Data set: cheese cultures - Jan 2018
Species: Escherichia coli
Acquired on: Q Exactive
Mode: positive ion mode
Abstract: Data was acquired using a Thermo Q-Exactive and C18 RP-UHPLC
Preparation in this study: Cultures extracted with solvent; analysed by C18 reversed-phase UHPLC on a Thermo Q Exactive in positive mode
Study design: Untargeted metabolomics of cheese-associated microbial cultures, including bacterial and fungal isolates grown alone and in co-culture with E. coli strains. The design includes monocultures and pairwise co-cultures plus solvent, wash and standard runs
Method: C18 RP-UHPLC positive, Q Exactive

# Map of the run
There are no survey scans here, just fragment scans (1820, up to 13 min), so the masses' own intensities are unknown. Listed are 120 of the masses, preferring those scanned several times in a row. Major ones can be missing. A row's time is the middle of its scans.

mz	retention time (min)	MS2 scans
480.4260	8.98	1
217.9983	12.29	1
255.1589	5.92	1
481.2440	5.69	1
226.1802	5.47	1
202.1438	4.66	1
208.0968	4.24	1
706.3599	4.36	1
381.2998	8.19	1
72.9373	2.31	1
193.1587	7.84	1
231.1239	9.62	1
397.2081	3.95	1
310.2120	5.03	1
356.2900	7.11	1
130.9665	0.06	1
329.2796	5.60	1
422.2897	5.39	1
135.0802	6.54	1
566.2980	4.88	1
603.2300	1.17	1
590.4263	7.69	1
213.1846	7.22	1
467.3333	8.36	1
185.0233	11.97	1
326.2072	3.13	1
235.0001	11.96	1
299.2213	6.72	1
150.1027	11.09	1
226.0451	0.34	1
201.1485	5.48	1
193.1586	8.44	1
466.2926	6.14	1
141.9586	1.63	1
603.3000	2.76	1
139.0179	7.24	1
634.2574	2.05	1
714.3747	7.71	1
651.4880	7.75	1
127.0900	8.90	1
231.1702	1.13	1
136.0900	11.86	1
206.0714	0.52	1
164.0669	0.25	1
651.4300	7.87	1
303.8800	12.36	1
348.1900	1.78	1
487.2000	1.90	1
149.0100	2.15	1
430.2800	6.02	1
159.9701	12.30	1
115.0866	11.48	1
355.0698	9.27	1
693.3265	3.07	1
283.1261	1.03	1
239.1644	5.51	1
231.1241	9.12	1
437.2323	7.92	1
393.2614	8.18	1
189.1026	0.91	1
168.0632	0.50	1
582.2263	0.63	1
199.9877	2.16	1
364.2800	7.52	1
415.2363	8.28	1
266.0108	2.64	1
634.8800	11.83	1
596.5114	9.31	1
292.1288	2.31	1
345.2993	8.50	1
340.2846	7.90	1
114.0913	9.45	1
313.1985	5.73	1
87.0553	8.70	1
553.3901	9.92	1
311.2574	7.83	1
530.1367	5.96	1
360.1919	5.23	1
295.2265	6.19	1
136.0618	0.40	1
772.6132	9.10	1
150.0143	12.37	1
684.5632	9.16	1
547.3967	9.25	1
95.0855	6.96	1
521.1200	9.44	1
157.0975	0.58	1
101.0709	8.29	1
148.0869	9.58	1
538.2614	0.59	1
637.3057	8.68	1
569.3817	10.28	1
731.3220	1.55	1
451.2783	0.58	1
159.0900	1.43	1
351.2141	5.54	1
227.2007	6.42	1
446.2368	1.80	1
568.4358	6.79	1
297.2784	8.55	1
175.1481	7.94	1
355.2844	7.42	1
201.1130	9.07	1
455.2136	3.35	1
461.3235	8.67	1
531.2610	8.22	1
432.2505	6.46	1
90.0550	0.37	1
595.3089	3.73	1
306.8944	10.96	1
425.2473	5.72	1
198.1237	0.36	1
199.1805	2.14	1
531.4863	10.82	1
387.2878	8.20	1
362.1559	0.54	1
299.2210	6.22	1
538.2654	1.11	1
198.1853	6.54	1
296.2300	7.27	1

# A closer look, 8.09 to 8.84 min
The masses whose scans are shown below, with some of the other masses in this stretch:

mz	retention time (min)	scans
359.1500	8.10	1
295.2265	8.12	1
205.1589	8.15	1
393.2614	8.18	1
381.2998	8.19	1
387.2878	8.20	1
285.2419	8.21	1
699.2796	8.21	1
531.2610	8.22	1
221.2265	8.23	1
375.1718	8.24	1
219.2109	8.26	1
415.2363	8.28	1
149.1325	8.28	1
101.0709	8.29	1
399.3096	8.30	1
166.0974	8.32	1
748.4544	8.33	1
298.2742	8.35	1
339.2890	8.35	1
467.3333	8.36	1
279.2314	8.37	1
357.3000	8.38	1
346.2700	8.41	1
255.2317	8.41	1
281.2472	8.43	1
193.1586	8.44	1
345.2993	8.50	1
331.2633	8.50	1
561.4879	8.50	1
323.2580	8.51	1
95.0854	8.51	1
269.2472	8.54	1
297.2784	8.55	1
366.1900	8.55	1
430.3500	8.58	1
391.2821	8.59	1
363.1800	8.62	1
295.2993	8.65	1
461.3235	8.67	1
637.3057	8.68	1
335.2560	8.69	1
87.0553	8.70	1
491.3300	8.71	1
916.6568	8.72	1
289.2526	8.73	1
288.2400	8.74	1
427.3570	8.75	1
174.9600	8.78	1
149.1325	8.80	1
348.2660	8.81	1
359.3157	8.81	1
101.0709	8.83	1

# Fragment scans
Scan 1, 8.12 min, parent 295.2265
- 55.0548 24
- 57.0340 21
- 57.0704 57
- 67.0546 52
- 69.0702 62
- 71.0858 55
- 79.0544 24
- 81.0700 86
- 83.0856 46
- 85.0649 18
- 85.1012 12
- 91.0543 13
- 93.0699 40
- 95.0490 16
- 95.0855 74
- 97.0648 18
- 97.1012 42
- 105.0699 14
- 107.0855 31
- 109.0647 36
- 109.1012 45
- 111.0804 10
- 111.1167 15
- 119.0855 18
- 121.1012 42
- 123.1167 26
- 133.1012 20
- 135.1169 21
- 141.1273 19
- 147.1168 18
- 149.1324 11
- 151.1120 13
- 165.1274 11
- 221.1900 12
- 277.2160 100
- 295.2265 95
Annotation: Composition C18H31O3+; not identified further. (p = 1.00).
Annotated peaks: m/z 55.0548 C4H7+; m/z 57.0340 C3H5O+; m/z 57.0704 C4H9+; m/z 67.0546 C5H7+; m/z 69.0702 C5H9+; m/z 71.0858 C5H11+; m/z 79.0544 C6H7+; m/z 81.0700 C6H9+; m/z 83.0856 C6H11+; m/z 85.0649 C5H9O+; m/z 85.1012 C6H13+; m/z 91.0543 C7H7+; m/z 93.0699 C7H9+; m/z 95.0490 C6H7O+; m/z 95.0855 C7H11+; m/z 97.0648 C6H9O+; m/z 97.1012 C7H13+; m/z 105.0699 C8H9+; m/z 107.0855 C8H11+; m/z 109.0647 C7H9O+; m/z 109.1012 C8H13+; m/z 111.0804 C7H11O+; m/z 111.1167 C8H15+; m/z 119.0855 C9H11+; m/z 121.1012 C9H13+; m/z 123.1167 C9H15+; m/z 133.1012 C10H13+; m/z 135.1169 C10H15+; m/z 141.1273 C9H17O+; m/z 147.1168 C11H15+; m/z 149.1324 C11H17+; m/z 151.1120 C10H15O+; m/z 165.1274 C11H17O+; m/z 221.1900 C15H25O+ (C3H6O2 lost); m/z 277.2160 C18H29O2+ (H2O lost); m/z 295.2265 C18H31O3+ (precursor)

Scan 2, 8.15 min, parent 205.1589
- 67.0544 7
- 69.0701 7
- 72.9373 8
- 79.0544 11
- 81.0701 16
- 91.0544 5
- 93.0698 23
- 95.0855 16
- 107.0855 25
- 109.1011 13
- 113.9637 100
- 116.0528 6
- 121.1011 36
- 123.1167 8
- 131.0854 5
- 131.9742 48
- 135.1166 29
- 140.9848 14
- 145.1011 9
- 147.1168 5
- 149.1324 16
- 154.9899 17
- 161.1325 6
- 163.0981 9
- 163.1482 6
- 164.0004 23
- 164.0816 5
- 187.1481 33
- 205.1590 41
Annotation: Composition C14H21O+; not identified further. (p = 0.99).
Ranked candidates for C14H20O [M+H]+: 2-Benzylidene-1-heptanol, CCCCCC(=Cc1ccccc1)CO 12%; none of these 88%
Annotated peaks: m/z 67.0544 C5H7+; m/z 69.0701 C5H9+; m/z 79.0544 C6H7+; m/z 81.0701 C6H9+; m/z 91.0544 C7H7+; m/z 93.0698 C7H9+; m/z 95.0855 C7H11+; m/z 107.0855 C8H11+ (C6H10O lost); m/z 109.1011 C8H13+ (C6H8O lost); m/z 121.1011 C9H13+ (C5H8O lost); m/z 123.1167 C9H15+ (C5H6O lost); m/z 131.0854 C10H11+ (C4H10O lost); m/z 135.1166 C10H15+ (C4H6O lost); m/z 145.1011 C11H13+ (C3H8O lost); m/z 147.1168 C11H15+ (C3H6O lost); m/z 149.1324 C11H17+ (C3H4O lost); m/z 161.1325 C12H17+ (C2H4O lost); m/z 163.1482 C12H19+ (C2H2O lost); m/z 187.1481 C14H19+ (H2O lost); m/z 205.1590 C14H21O+ (precursor)

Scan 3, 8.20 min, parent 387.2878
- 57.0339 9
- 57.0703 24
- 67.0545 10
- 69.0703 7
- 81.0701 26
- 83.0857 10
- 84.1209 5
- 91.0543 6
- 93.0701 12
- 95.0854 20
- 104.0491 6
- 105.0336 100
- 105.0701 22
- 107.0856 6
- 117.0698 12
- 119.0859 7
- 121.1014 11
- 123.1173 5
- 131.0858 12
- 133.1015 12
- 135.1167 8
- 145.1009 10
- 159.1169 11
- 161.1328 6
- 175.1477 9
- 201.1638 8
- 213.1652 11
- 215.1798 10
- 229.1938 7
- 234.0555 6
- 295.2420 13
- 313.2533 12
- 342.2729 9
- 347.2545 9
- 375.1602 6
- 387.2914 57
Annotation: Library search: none. Formula candidates: C25H39O3+, score 0.36. Small ions: 161.1328 C12H17+, 159.1169 C12H15+, 145.1009 C11H13+, 135.1167 C10H15+, 133.1015 C10H13+, 131.0858 C10H11+, 123.1173 C9H15+, 121.1014 C9H13+, 119.0859 C9H11+, 117.0698 C9H9+, 107.0856 C8H11+, 105.0701 C8H9+, 104.0491 C7H6N+, 95.0854 C7H11+, 93.0701 C7H9+, 91.0543 C7H7+, 83.0857 C6H11+, 81.0701 C6H9+, 69.0703 C5H9+, 67.0545 C5H7+, 57.0703 C4H9+, 57.0339 C3H5O+.

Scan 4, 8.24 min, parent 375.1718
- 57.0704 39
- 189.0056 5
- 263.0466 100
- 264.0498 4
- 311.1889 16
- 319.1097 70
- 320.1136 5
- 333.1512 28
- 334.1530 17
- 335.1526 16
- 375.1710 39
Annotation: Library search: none. No formula scored well. Losses from the precursor: C4H8 to 319.1097. Small ions: 57.0704 C4H9+.

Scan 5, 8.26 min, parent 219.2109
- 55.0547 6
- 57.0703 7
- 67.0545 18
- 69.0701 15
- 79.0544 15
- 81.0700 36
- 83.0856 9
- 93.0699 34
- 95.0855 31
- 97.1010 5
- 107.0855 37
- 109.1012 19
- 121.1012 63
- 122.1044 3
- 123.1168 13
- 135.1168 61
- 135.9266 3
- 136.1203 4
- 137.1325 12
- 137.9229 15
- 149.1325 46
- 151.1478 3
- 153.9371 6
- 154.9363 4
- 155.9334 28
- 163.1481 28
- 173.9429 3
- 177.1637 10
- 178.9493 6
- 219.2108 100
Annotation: Composition C16H27+; not identified further. (p = 1.00).
Annotated peaks: m/z 55.0547 C4H7+; m/z 57.0703 C4H9+; m/z 67.0545 C5H7+; m/z 69.0701 C5H9+; m/z 79.0544 C6H7+; m/z 81.0700 C6H9+; m/z 83.0856 C6H11+; m/z 93.0699 C7H9+; m/z 95.0855 C7H11+; m/z 97.1010 C7H13+; m/z 107.0855 C8H11+; m/z 109.1012 C8H13+; m/z 121.1012 C9H13+ (C7H14 lost); m/z 123.1168 C9H15+ (C7H12 lost); m/z 135.1168 C10H15+ (C6H12 lost); m/z 137.1325 C10H17+ (C6H10 lost); m/z 149.1325 C11H17+ (C5H10 lost); m/z 151.1478 C11H19+ (C5H8 lost); m/z 163.1481 C12H19+ (C4H8 lost); m/z 177.1637 C13H21+ (C3H6 lost); m/z 219.2108 C16H27+ (precursor)

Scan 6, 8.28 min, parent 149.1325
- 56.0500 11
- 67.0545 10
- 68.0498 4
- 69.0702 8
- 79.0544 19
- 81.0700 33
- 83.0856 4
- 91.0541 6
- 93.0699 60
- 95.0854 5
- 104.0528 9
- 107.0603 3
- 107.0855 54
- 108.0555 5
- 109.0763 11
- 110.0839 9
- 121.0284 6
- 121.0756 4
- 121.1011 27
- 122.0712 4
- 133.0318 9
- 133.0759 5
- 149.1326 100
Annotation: Composition C11H17+; not identified further. (p = 1.00).
Annotated peaks: m/z 67.0545 C5H7+ (C6H10 lost); m/z 69.0702 C5H9+ (C6H8 lost); m/z 79.0544 C6H7+ (C5H10 lost); m/z 81.0700 C6H9+ (C5H8 lost); m/z 83.0856 C6H11+ (C5H6 lost); m/z 91.0541 C7H7+ (C4H10 lost); m/z 93.0699 C7H9+ (C4H8 lost); m/z 95.0854 C7H11+ (C4H6 lost); m/z 107.0855 C8H11+ (C3H6 lost); m/z 121.1011 C9H13+ (C2H4 lost); m/z 149.1326 C11H17+ (precursor)

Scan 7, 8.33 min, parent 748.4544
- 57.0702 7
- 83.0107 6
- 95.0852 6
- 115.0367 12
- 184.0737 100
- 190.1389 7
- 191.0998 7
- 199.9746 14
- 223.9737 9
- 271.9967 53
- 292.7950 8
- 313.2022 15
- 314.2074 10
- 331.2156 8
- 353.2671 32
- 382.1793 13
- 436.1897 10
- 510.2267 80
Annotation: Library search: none. Formula candidates: C36H72NNaO9PS+, score 0.08. Small ions: 95.0852 C7H11+, 57.0702 C4H9+.

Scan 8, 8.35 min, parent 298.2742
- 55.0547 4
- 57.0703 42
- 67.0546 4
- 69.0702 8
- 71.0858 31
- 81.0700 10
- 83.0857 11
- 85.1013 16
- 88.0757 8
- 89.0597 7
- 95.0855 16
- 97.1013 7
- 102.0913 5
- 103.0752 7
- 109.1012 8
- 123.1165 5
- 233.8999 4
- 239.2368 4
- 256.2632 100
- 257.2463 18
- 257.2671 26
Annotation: Best ion formula, uncertain: C18H36NO2+. (p = 0.69).
Ranked candidates for C18H35NO2 [M+H]+: N-acetylhexadecanamide, CCCCCCCCCCCCCCCC(=O)NC(C)=O 17%; none of these 83%
Annotated peaks: m/z 55.0547 C4H7+; m/z 57.0703 C4H9+; m/z 67.0546 C5H7+; m/z 69.0702 C5H9+; m/z 71.0858 C5H11+; m/z 81.0700 C6H9+; m/z 83.0857 C6H11+; m/z 85.1013 C6H13+; m/z 88.0757 C4H10NO+; m/z 95.0855 C7H11+; m/z 97.1013 C7H13+; m/z 102.0913 C5H12NO+; m/z 103.0752 C5H11O2+; m/z 109.1012 C8H13+; m/z 123.1165 C9H15+; m/z 239.2368 C16H31O+ (C2H5NO lost); m/z 256.2632 C16H34NO+ (C2H2O lost)

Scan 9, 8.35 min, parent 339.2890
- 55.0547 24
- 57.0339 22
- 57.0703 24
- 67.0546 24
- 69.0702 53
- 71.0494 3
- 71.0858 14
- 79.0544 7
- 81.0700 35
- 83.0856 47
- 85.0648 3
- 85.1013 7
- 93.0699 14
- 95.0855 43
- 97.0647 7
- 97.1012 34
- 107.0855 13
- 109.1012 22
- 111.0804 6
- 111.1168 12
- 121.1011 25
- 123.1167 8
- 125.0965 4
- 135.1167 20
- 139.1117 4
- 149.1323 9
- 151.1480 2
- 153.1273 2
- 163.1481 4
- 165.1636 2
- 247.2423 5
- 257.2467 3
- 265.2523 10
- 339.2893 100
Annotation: Composition C21H39O3+; not identified further. (p = 1.00). Likely class: Glycerolipids.
Annotated peaks: m/z 55.0547 C4H7+; m/z 57.0339 C3H5O+; m/z 57.0703 C4H9+; m/z 67.0546 C5H7+; m/z 69.0702 C5H9+; m/z 71.0494 C4H7O+; m/z 71.0858 C5H11+; m/z 79.0544 C6H7+; m/z 81.0700 C6H9+; m/z 83.0856 C6H11+; m/z 85.0648 C5H9O+; m/z 85.1013 C6H13+; m/z 93.0699 C7H9+; m/z 95.0855 C7H11+; m/z 97.0647 C6H9O+; m/z 97.1012 C7H13+; m/z 107.0855 C8H11+; m/z 109.1012 C8H13+; m/z 111.0804 C7H11O+; m/z 111.1168 C8H15+; m/z 121.1011 C9H13+; m/z 123.1167 C9H15+; m/z 125.0965 C8H13O+; m/z 135.1167 C10H15+; m/z 139.1117 C9H15O+; m/z 149.1323 C11H17+; m/z 151.1480 C11H19+; m/z 153.1273 C10H17O+; m/z 163.1481 C12H19+; m/z 165.1636 C12H21+; m/z 247.2423 C18H31+ (C3H8O3 lost); m/z 257.2467 C16H33O2+ (C5H6O lost); m/z 265.2523 C18H33O+ (C3H6O2 lost); m/z 339.2893 C21H39O3+ (precursor)

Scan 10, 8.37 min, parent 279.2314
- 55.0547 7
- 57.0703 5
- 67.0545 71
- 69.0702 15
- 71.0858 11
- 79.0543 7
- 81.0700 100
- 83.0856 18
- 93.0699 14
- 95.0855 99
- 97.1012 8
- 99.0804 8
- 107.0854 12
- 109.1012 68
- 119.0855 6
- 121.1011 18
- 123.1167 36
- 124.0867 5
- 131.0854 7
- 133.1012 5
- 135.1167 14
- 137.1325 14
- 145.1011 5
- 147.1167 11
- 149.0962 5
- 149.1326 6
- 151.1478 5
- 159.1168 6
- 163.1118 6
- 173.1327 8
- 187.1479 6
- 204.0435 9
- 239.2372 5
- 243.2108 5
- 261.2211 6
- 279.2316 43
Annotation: Composition C18H31O2+; not identified further. (p = 1.00). Likely class: Fatty Acyls.
Annotated peaks: m/z 55.0547 C4H7+; m/z 57.0703 C4H9+; m/z 67.0545 C5H7+; m/z 69.0702 C5H9+; m/z 71.0858 C5H11+; m/z 79.0543 C6H7+; m/z 81.0700 C6H9+; m/z 83.0856 C6H11+; m/z 93.0699 C7H9+; m/z 95.0855 C7H11+; m/z 97.1012 C7H13+; m/z 99.0804 C6H11O+; m/z 107.0854 C8H11+; m/z 109.1012 C8H13+; m/z 119.0855 C9H11+; m/z 121.1011 C9H13+; m/z 123.1167 C9H15+; m/z 131.0854 C10H11+; m/z 133.1012 C10H13+; m/z 135.1167 C10H15+; m/z 137.1325 C10H17+; m/z 145.1011 C11H13+; m/z 147.1167 C11H15+; m/z 149.0962 C10H13O+; m/z 149.1326 C11H17+; m/z 151.1478 C11H19+; m/z 163.1118 C11H15O+; m/z 243.2108 C18H27+ (2 H2O lost); m/z 261.2211 C18H29O+ (H2O lost); m/z 279.2316 C18H31O2+ (precursor)

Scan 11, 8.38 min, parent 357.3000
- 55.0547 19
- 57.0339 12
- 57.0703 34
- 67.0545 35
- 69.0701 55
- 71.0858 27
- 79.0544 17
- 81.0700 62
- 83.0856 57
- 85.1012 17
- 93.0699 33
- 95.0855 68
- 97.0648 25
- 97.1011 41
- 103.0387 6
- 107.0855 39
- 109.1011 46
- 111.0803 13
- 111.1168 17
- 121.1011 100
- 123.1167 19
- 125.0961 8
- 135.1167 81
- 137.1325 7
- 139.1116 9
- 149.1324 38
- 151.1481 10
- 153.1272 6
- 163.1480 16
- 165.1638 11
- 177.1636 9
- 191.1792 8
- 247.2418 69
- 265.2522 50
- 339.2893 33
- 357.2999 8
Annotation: Lipid MG 18:1 (C21H40O4, [M+H]+); chains and positions are not fixed. (p = 0.97).
Annotated peaks: m/z 55.0547 C4H7+; m/z 57.0339 C3H5O+; m/z 57.0703 C4H9+; m/z 67.0545 C5H7+; m/z 69.0701 C5H9+; m/z 71.0858 C5H11+; m/z 79.0544 C6H7+; m/z 81.0700 C6H9+; m/z 83.0856 C6H11+; m/z 85.1012 C6H13+; m/z 93.0699 C7H9+; m/z 95.0855 C7H11+; m/z 97.0648 C6H9O+; m/z 97.1011 C7H13+; m/z 103.0387 C4H7O3+; m/z 107.0855 C8H11+; m/z 109.1011 C8H13+; m/z 111.0803 C7H11O+; m/z 111.1168 C8H15+; m/z 121.1011 C9H13+; m/z 123.1167 C9H15+; m/z 125.0961 C8H13O+; m/z 135.1167 C10H15+; m/z 137.1325 C10H17+; m/z 139.1116 C9H15O+; m/z 149.1324 C11H17+; m/z 151.1481 C11H19+; m/z 153.1272 C10H17O+; m/z 163.1480 C12H19+; m/z 165.1638 C12H21+; m/z 177.1636 C13H21+; m/z 191.1792 C14H23+; m/z 247.2418 C18H31+; m/z 265.2522 C18H33O+ (C3H8O3 lost); m/z 339.2893 C21H39O3+ (H2O lost); m/z 357.2999 C21H41O4+ (precursor)

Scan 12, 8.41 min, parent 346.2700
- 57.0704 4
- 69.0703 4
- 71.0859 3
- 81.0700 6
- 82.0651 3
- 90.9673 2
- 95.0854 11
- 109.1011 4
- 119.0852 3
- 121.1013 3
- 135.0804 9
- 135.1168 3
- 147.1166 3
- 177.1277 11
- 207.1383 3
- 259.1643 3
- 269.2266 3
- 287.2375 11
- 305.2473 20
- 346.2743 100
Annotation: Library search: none. No formula scored well. Small ions: 135.1168 C10H15+, 135.0804 C9H11O+, 121.1013 C9H13+, 119.0852 C9H11+, 109.1011 C8H13+, 95.0854 C7H11+, 82.0651 C5H8N+, 81.0700 C6H9+, 71.0859 C5H11+, 69.0703 C5H9+, 57.0704 C4H9+.

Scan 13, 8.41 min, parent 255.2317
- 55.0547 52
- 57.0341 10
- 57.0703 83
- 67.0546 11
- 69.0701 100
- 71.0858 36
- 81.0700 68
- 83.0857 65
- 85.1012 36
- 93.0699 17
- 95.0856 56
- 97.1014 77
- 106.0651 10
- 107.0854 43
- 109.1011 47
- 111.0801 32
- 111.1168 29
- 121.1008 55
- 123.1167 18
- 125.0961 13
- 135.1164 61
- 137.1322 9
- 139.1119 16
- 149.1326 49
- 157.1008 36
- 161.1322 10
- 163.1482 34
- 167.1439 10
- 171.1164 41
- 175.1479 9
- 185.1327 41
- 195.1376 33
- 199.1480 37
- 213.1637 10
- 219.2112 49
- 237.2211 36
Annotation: Composition C16H31O2+; not identified further. (p = 1.00). Likely class: Fatty Acyls.
Annotated peaks: m/z 55.0547 C4H7+; m/z 57.0341 C3H5O+; m/z 57.0703 C4H9+; m/z 67.0546 C5H7+; m/z 69.0701 C5H9+; m/z 71.0858 C5H11+; m/z 81.0700 C6H9+; m/z 83.0857 C6H11+; m/z 85.1012 C6H13+; m/z 93.0699 C7H9+; m/z 95.0856 C7H11+; m/z 97.1014 C7H13+; m/z 107.0854 C8H11+; m/z 109.1011 C8H13+; m/z 111.0801 C7H11O+; m/z 111.1168 C8H15+; m/z 121.1008 C9H13+; m/z 123.1167 C9H15+; m/z 125.0961 C8H13O+; m/z 135.1164 C10H15+; m/z 137.1322 C10H17+; m/z 139.1119 C9H15O+; m/z 167.1439 C11H19O+ (C5H12O lost); m/z 175.1479 C13H19+; m/z 219.2112 C16H27+ (2 H2O lost); m/z 237.2211 C16H29O+ (H2O lost)

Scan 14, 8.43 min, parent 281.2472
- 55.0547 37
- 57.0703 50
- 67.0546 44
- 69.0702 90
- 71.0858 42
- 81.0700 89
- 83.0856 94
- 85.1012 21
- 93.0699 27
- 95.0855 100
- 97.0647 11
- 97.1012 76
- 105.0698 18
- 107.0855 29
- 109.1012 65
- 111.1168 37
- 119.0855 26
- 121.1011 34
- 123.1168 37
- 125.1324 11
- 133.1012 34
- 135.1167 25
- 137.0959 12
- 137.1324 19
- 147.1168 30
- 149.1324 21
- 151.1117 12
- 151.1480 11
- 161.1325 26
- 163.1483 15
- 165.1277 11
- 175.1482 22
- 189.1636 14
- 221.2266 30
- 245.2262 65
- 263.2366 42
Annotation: Composition C18H33O2+; not identified further. (p = 1.00). Likely class: Fatty Acyls.
Annotated peaks: m/z 55.0547 C4H7+; m/z 57.0703 C4H9+; m/z 67.0546 C5H7+; m/z 69.0702 C5H9+; m/z 71.0858 C5H11+; m/z 81.0700 C6H9+; m/z 83.0856 C6H11+; m/z 85.1012 C6H13+; m/z 93.0699 C7H9+; m/z 95.0855 C7H11+; m/z 97.0647 C6H9O+; m/z 97.1012 C7H13+; m/z 105.0698 C8H9+; m/z 107.0855 C8H11+; m/z 109.1012 C8H13+; m/z 111.1168 C8H15+; m/z 119.0855 C9H11+; m/z 121.1011 C9H13+; m/z 123.1168 C9H15+; m/z 125.1324 C9H17+; m/z 133.1012 C10H13+; m/z 135.1167 C10H15+; m/z 137.0959 C9H13O+; m/z 137.1324 C10H17+; m/z 147.1168 C11H15+; m/z 149.1324 C11H17+; m/z 151.1117 C10H15O+; m/z 151.1480 C11H19+; m/z 163.1483 C12H19+; m/z 165.1277 C11H17O+; m/z 221.2266 C16H29+ (C2H4O2 lost); m/z 245.2262 C18H29+ (2 H2O lost); m/z 263.2366 C18H31O+ (H2O lost)

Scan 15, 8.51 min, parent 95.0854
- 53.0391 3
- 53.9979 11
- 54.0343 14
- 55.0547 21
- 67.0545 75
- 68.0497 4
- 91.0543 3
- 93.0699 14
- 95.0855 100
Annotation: Composition C7H11+; not identified further. May be an in-source fragment. (p = 1.00).
Annotated peaks: m/z 53.0391 C4H5+ (C3H6 lost); m/z 55.0547 C4H7+ (C3H4 lost); m/z 67.0545 C5H7+ (C2H4 lost); m/z 95.0855 C7H11+ (precursor)

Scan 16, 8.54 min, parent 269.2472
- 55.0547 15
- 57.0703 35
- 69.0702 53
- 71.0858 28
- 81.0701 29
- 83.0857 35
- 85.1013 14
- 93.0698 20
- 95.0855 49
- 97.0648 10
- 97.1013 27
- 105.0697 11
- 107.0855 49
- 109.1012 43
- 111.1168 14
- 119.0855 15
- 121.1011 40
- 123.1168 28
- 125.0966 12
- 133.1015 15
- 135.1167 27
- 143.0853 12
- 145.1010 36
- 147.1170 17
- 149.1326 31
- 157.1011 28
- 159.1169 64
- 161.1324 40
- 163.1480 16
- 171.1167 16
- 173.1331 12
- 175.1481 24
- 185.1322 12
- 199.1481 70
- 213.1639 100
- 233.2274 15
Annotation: Best ion formula, uncertain: C17H33O2+. This ion alone may not settle the call. (p = 0.89).
Annotated peaks: m/z 55.0547 C4H7+; m/z 57.0703 C4H9+; m/z 69.0702 C5H9+; m/z 71.0858 C5H11+; m/z 81.0701 C6H9+; m/z 83.0857 C6H11+; m/z 85.1013 C6H13+; m/z 93.0698 C7H9+; m/z 95.0855 C7H11+; m/z 97.0648 C6H9O+; m/z 97.1013 C7H13+; m/z 105.0697 C8H9+; m/z 107.0855 C8H11+; m/z 109.1012 C8H13+; m/z 111.1168 C8H15+; m/z 119.0855 C9H11+; m/z 121.1011 C9H13+; m/z 123.1168 C9H15+; m/z 125.0966 C8H13O+; m/z 133.1015 C10H13+; m/z 135.1167 C10H15+; m/z 147.1170 C11H15+; m/z 233.2274 C17H29+ (2 H2O lost)

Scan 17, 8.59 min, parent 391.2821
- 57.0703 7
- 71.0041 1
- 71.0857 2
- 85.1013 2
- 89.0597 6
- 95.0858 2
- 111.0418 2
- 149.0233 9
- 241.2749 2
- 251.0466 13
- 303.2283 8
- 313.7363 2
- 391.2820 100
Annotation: Ion C24H39O4+, likely [M+H]+ of C24H38O4; structure open. This scan alone may not settle the call. (p = 0.71).
Annotated peaks: m/z 57.0703 C4H9+; m/z 71.0857 C5H11+; m/z 85.1013 C6H13+; m/z 95.0858 C7H11+; m/z 149.0233 C8H5O3+; m/z 391.2820 C24H39O4+ (precursor)

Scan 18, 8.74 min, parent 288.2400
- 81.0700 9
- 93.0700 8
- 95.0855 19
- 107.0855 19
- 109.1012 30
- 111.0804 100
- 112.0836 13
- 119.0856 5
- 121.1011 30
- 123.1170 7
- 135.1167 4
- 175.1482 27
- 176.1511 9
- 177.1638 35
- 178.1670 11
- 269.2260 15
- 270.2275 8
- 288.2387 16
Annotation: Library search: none. No formula scored well. Small ions: 123.1170 C9H15+, 121.1011 C9H13+, 109.1012 C8H13+, 107.0855 C8H11+, 95.0855 C7H11+, 93.0700 C7H9+, 81.0700 C6H9+.

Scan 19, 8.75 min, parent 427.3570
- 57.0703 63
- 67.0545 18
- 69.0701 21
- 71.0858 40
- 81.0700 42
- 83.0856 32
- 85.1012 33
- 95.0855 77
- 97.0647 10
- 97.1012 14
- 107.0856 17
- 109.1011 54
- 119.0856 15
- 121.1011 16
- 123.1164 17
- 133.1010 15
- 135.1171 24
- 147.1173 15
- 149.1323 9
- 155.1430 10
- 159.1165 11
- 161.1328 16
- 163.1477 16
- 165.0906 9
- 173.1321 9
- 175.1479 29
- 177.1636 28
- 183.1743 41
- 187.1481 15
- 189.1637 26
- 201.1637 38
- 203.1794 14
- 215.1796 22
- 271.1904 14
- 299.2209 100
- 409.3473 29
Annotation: Composition C29H47O2+; not identified further. (p = 0.99).
Annotated peaks: m/z 57.0703 C4H9+; m/z 67.0545 C5H7+; m/z 69.0701 C5H9+; m/z 71.0858 C5H11+; m/z 81.0700 C6H9+; m/z 83.0856 C6H11+; m/z 85.1012 C6H13+; m/z 95.0855 C7H11+; m/z 97.0647 C6H9O+; m/z 97.1012 C7H13+; m/z 107.0856 C8H11+; m/z 109.1011 C8H13+; m/z 119.0856 C9H11+; m/z 121.1011 C9H13+; m/z 123.1164 C9H15+; m/z 133.1010 C10H13+; m/z 135.1171 C10H15+; m/z 147.1173 C11H15+; m/z 149.1323 C11H17+; m/z 155.1430 C10H19O+; m/z 159.1165 C12H15+; m/z 161.1328 C12H17+; m/z 163.1477 C12H19+; m/z 165.0906 C10H13O2+; m/z 173.1321 C13H17+; m/z 175.1479 C13H19+; m/z 177.1636 C13H21+; m/z 183.1743 C12H23O+; m/z 187.1481 C14H19+; m/z 189.1637 C14H21+; m/z 201.1637 C15H21+; m/z 203.1794 C15H23+; m/z 215.1796 C16H23+; m/z 409.3473 C29H45O+ (H2O lost)

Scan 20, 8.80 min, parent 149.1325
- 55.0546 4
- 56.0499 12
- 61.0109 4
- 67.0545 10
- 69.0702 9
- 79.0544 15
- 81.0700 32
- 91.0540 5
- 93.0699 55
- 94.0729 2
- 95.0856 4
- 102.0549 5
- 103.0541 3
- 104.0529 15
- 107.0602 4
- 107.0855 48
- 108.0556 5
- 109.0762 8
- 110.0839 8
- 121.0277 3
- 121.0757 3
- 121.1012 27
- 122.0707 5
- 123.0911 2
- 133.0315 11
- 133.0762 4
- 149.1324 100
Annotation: Composition C11H17+; not identified further. (p = 1.00).
Annotated peaks: m/z 55.0546 C4H7+ (C7H10 lost); m/z 67.0545 C5H7+ (C6H10 lost); m/z 69.0702 C5H9+ (C6H8 lost); m/z 79.0544 C6H7+ (C5H10 lost); m/z 81.0700 C6H9+ (C5H8 lost); m/z 91.0540 C7H7+ (C4H10 lost); m/z 93.0699 C7H9+ (C4H8 lost); m/z 95.0856 C7H11+ (C4H6 lost); m/z 107.0855 C8H11+ (C3H6 lost); m/z 121.1012 C9H13+ (C2H4 lost); m/z 149.1324 C11H17+ (precursor)

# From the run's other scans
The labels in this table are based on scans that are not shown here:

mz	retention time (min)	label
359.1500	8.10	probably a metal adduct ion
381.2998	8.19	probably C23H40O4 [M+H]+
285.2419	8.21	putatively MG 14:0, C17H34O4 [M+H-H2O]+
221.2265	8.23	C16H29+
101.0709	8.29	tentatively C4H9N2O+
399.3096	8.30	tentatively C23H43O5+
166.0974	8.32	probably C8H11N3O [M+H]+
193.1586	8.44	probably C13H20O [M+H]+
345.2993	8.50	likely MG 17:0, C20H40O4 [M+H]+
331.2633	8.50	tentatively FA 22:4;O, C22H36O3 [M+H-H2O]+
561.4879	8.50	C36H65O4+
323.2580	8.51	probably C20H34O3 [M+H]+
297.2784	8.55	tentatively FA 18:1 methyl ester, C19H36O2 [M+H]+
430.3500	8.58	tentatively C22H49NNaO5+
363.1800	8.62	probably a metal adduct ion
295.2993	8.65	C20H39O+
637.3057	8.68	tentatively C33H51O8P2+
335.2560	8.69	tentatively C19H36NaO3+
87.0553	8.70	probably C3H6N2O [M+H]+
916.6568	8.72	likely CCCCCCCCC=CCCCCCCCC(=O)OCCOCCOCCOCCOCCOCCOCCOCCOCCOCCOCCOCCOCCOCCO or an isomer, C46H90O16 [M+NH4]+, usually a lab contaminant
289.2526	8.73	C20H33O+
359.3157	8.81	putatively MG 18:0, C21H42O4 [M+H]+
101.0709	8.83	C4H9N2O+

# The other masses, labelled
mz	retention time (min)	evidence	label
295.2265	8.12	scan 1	C18H31O3+
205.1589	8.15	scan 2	C14H21O+
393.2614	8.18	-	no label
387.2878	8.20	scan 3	no label
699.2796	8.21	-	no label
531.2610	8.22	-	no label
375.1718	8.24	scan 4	no label
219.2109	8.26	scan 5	C16H27+
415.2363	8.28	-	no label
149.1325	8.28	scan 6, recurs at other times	C11H17+ (perhaps background, or a peak's tail)
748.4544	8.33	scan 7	no label
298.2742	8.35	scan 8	tentatively C18H36NO2+
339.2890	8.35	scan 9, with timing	probably [M+H-H2O]+ of the molecule that gives 357.3000 (MG 18:1)
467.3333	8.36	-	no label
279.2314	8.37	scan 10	C18H31O2+
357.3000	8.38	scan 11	MG 18:1, C21H40O4 [M+H]+
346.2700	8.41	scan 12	no label
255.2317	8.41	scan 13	C16H31O2+
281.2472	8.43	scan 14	C18H33O2+
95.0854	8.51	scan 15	C7H11+
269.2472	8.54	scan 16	tentatively C17H33O2+
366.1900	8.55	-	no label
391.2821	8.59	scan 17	probably C24H38O4 [M+H]+
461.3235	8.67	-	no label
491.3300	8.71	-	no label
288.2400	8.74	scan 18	no label
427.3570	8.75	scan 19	C29H47O2+
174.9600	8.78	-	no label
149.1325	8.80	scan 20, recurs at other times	C11H17+ (perhaps background, or a peak's tail)
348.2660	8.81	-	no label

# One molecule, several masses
- At 8.38 min, 2 masses probably come from one molecule, MG 18:1 (C21H40O4): 357.3000 [M+H]+ and 339.2890 [M+H-H2O]+.